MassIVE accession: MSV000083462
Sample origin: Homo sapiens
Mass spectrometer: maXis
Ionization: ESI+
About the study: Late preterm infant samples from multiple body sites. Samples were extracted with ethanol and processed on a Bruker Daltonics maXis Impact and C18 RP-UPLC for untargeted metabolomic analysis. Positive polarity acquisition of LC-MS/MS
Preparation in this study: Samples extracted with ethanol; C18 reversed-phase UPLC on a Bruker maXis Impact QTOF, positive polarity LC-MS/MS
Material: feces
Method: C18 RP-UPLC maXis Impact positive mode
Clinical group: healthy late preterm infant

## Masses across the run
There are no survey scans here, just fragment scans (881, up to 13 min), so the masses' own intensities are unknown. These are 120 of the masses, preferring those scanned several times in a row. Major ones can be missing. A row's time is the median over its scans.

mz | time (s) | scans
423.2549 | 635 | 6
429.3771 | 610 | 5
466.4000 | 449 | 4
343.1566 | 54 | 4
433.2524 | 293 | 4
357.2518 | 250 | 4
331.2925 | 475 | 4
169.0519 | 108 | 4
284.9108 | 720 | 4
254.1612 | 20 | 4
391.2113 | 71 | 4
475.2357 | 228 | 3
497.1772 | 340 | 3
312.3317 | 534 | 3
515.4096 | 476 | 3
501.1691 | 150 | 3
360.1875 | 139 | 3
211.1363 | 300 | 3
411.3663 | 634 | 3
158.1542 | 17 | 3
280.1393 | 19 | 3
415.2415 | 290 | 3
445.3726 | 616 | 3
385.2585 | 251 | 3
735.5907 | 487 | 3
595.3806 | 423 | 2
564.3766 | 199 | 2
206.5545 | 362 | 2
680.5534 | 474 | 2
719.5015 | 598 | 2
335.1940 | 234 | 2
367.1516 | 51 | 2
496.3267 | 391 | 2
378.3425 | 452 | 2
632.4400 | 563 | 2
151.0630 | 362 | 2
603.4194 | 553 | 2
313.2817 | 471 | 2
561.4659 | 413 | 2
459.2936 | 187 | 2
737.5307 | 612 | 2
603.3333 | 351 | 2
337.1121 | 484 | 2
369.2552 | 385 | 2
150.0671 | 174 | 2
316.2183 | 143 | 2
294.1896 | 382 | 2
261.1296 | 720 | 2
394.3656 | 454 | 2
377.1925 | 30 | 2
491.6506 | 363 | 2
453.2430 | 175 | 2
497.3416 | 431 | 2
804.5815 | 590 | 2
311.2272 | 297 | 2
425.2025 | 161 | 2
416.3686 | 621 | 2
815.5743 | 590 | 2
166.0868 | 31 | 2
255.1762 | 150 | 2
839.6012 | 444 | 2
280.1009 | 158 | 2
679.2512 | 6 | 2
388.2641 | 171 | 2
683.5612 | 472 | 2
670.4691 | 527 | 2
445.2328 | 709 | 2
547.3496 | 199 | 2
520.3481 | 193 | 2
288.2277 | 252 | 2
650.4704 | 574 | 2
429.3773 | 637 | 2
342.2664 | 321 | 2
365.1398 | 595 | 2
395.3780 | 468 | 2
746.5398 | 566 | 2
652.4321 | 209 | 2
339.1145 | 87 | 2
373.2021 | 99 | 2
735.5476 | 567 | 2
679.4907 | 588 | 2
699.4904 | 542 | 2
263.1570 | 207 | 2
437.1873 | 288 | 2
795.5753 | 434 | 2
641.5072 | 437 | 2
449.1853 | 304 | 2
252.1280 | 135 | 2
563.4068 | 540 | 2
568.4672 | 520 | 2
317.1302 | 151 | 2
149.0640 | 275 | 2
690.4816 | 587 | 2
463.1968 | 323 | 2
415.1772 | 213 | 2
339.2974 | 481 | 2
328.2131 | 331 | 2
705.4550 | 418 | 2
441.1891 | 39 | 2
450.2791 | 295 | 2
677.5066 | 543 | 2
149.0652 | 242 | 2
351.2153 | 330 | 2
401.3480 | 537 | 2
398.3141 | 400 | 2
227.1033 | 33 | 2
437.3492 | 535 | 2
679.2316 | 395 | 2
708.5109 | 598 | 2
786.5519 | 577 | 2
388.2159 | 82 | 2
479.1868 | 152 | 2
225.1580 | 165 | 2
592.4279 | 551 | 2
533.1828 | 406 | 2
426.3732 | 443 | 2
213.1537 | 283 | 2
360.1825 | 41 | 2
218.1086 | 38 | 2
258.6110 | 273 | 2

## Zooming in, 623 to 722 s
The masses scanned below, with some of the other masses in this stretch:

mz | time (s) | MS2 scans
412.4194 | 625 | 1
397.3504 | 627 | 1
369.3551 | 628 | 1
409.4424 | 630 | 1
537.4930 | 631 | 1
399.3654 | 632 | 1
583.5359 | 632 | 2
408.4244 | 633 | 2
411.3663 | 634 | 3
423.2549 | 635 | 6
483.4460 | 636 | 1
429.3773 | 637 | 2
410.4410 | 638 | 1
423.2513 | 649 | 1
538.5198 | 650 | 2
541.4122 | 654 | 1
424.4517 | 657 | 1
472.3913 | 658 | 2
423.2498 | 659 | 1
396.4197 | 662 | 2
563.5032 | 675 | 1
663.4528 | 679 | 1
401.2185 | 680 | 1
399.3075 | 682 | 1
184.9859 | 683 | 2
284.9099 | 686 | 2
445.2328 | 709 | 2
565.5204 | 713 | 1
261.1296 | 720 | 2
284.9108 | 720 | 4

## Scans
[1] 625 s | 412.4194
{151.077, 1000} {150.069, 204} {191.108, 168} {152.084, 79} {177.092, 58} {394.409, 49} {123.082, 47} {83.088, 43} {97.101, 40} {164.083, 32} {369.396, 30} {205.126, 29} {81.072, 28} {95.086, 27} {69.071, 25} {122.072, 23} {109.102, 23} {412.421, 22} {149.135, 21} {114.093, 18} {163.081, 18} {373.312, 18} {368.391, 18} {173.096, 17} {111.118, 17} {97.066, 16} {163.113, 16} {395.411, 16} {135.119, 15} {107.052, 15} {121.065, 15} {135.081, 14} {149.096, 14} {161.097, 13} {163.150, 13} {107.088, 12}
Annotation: Formula candidates: C26H54NO2+ 0.66. The first would be C26H53NO2 as [M+H]+. Under C26H54NO2+: peaks explained: 394.409 C26H52NO+, 123.082 C8H11O+.

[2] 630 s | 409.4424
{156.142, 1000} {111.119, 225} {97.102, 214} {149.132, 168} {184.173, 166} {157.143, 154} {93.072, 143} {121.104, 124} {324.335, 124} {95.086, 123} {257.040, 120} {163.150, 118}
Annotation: Low-mass fragments fit 163.150 C12H19+, 97.102 C7H13+, 93.072 C7H9+.

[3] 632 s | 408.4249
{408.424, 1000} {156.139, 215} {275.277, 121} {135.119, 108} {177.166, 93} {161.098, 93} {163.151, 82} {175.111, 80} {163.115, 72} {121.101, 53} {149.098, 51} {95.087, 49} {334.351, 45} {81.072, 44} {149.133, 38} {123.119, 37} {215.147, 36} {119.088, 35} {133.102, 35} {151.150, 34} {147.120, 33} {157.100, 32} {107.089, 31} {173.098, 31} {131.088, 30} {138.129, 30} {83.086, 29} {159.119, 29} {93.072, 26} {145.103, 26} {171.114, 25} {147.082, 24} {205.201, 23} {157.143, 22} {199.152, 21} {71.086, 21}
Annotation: Ion formula probably C27H54NO+. A better scan would help confirm this.

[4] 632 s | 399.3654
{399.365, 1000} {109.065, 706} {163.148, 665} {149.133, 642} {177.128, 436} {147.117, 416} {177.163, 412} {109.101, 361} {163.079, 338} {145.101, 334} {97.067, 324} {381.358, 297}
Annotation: Ion formula probably C28H47O+. Likely class: Steroids and steroid derivatives.
Candidates for C28H46O [M+H]+, with the chance of each:
- CC(C)CCCC(C)C1CCC2C3CC=C4C5CC(CC4(C)C3CCC12C)C5O 16%
- 22-Dihydroergocalciferol, C=C1CCC(O)CC1=CC=C1CCCC2(C)C1CCC2C(C)CCC(C)C(C)C 6%
- ergost-7-en-3-one, CC(C)C(C)CCC(C)C1CCC2C3=CCC4CC(=O)CCC4(C)C3CCC21C 6%
- 24-methylcholesta-5,23E-dien-3beta-ol, CC(=CCC(C)C1CCC2C3CC=C4CC(O)CCC4(C)C3CCC12C)C(C)C 5%
- none of these 67%
Peak formulas, by exact mass:
- 97.067: C6H9O+
- 109.065: C7H9O+
- 109.101: C8H13+
- 145.101: C11H13+
- 147.117: C11H15+
- 149.133: C11H17+
- 163.148: C12H19+
- 177.128: C12H17O+
- 177.163: C13H21+
- 399.365: C28H47O+ (precursor)

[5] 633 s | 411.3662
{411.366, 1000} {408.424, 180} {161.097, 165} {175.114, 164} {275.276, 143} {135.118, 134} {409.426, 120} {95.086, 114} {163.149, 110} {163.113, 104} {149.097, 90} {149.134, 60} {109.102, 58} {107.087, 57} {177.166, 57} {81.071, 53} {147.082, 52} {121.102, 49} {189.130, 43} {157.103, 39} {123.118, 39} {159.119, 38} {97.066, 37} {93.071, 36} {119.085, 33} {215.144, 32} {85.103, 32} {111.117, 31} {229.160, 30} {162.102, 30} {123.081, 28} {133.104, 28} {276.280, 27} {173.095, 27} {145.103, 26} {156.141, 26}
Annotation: Likely formula C29H46O ([M+H]+, ion C29H47O+). Likely class: Steroids and steroid derivatives. A better scan would help confirm this.
Candidates for C29H46O [M+H]+, with the chance of each:
- Stigmasta-4,6-dien-3-one, CCC(CCC(C)C1CCC2C3C=CC4=CC(=O)CCC4(C)C3CCC12C)C(C)C 32%
- Stigmasta-3,5-dien-7-one, CCC(CCC(C)C1CCC2C3C(=O)C=C4C=CCCC4(C)C3CCC12C)C(C)C 6%
- none of these 62%
Peak formulas, by exact mass:
- 81.071: C6H9+
- 85.103: C6H13+
- 93.071: C7H9+
- 95.086: C7H11+
- 97.066: C6H9O+
- 107.087: C8H11+
- 109.102: C8H13+
- 111.117: C8H15+
- 119.085: C9H11+
- 121.102: C9H13+
- 123.081: C8H11O+
- 123.118: C9H15+
- 135.118: C10H15+
- 145.103: C11H13+
- 147.082: C10H11O+
- 149.097: C10H13O+
- 149.134: C11H17+
- 157.103: C12H13+
- 159.119: C12H15+
- 161.097: C11H13O+
- 163.113: C11H15O+
- 163.149: C12H19+
- 173.095: C12H13O+
- 175.114: C12H15O+
- 177.166: C13H21+
- 189.130: C13H17O+
- 215.144: C15H19O+
- 229.160: C16H21O+
- 275.276: C20H35+
- 411.366: C29H47O+ (precursor)

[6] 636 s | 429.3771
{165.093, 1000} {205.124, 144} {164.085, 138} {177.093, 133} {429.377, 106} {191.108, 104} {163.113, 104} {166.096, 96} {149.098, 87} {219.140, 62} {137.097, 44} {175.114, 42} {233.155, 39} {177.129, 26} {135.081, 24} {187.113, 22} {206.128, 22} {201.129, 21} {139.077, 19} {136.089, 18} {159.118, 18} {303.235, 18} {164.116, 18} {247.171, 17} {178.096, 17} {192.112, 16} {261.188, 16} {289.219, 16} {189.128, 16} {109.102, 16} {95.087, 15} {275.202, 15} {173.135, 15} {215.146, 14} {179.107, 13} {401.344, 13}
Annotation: Likely formula C29H48O2 ([M+H]+, ion C29H49O2+). Likely class: Prenol lipids.
Peak formulas, by exact mass:
- 137.097: C9H13O+
- 149.098: C10H13O+
- 163.113: C11H15O+
- 165.093: C10H13O2+
- 175.114: C12H15O+
- 177.093: C11H13O2+
- 191.108: C12H15O2+
- 205.124: C13H17O2+
- 219.140: C14H19O2+
- 429.377: C29H49O2+ (precursor)

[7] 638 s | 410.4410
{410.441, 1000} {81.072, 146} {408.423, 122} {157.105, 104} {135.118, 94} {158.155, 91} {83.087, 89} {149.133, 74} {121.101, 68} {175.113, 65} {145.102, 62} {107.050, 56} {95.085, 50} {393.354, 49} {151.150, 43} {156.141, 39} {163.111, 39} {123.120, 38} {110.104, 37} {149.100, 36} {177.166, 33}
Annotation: Ion formula probably C27H56NO+. A better scan would help confirm this.
Candidates for C27H55NO [M+H]+, with the chance of each:
- N-octadecylnonanamide, CCCCCCCCCCCCCCCCCCNC(=O)CCCCCCCC 12%
- none of these 88%
Peak formulas, by exact mass:
- 81.072: C6H9+
- 83.087: C6H11+
- 95.085: C7H11+
- 121.101: C9H13+
- 135.118: C10H15+
- 149.133: C11H17+
- 151.150: C11H19+
- 158.155: C9H20NO+
- 177.166: C13H21+
- 410.441: C27H56NO+ (precursor)

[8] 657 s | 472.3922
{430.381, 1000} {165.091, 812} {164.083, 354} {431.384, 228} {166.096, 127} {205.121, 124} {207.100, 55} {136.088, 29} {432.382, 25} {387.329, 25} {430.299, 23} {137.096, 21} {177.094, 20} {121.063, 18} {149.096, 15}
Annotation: Losses from the precursor: C2H2O to 430.381. Formula candidates: C29H50N3O2+ 0.28.

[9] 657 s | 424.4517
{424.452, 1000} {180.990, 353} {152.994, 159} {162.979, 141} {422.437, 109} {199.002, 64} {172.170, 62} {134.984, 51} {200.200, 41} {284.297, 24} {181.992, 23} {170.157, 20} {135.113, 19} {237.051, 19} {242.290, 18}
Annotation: The ion is C28H58NO+. A better scan would help confirm this.

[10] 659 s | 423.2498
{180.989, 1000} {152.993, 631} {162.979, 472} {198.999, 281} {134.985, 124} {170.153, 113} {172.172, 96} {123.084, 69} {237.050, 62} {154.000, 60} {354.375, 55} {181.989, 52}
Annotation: Tentatively dibutyl 2-dibutoxyphosphorylbutanedioate, CCCCOC(=O)CC(C(=O)OCCCC)P(=O)(OCCCC)OCCCC (C20H39O7P, [M+H]+). Likely class: Organic phosphonic acids and derivatives.
Candidates for C20H39O7P [M+H]+, with the chance of each:
- dibutyl 2-dibutoxyphosphorylbutanedioate, CCCCOC(=O)CC(C(=O)OCCCC)P(=O)(OCCCC)OCCCC 62%
- none of these 38%
Peak formulas, by exact mass:
- 134.985: C3H4O4P+
- 152.993: C3H6O5P+
- 162.979: C4H4O5P+
- 180.989: C4H6O6P+
- 198.999: C4H8O7P+
- 237.050: C8H14O6P+

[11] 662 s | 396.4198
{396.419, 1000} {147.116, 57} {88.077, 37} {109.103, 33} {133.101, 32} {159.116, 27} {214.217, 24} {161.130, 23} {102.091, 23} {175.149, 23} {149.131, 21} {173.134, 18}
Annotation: Ion formula probably C26H54NO+. A better scan would help confirm this.

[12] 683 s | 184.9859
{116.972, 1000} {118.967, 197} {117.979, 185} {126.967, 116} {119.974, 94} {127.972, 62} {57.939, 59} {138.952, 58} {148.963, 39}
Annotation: Likely inorganic or metal-containing ion.

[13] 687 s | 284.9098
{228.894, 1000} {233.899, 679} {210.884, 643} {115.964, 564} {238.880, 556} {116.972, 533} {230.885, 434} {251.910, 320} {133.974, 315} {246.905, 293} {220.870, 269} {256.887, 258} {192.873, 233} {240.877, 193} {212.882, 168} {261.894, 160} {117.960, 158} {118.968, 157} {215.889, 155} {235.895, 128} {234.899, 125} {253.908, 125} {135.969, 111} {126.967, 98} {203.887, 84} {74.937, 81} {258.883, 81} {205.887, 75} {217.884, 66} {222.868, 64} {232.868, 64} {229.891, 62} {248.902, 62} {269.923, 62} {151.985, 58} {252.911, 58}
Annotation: Likely inorganic or metal-containing ion.

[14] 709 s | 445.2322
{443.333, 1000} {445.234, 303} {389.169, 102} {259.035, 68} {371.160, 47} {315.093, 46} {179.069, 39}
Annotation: Ion formula probably C20H39NaO7P+. Some main peaks are unassigned, so the spectrum may be mixed.

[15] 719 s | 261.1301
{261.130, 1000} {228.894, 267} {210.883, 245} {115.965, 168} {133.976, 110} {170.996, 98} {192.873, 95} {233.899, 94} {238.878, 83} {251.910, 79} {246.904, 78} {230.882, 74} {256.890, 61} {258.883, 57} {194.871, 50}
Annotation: Likely inorganic or metal-containing ion.

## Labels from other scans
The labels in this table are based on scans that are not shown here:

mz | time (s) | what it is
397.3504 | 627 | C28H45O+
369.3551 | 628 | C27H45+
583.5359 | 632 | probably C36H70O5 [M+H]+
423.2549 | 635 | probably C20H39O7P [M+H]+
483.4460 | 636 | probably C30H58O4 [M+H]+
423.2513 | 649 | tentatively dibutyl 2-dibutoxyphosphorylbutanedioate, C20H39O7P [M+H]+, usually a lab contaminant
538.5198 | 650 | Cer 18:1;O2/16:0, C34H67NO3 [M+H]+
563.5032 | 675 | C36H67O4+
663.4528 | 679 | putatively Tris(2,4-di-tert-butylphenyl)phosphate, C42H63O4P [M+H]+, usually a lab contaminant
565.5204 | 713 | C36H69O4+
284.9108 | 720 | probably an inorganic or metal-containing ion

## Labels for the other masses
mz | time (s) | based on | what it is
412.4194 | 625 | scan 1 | unknown
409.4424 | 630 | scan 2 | unknown
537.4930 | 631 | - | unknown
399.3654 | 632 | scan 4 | tentatively C28H47O+
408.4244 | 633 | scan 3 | tentatively C27H54NO+
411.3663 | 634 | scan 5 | probably C29H46O [M+H]+
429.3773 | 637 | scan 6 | probably C29H48O2 [M+H]+
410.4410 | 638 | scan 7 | tentatively C27H56NO+
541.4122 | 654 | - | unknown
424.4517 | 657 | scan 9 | probably C28H58NO+
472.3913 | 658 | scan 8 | unknown
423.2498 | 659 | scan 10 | tentatively dibutyl 2-dibutoxyphosphorylbutanedioate, C20H39O7P [M+H]+, usually a lab contaminant
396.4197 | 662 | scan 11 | tentatively C26H54NO+
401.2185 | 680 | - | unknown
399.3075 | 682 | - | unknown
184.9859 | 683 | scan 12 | probably an inorganic or metal-containing ion
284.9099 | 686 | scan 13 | probably an inorganic or metal-containing ion
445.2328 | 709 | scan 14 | tentatively C20H39NaO7P+ (the spectrum may be mixed)
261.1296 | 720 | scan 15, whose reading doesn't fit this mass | unknown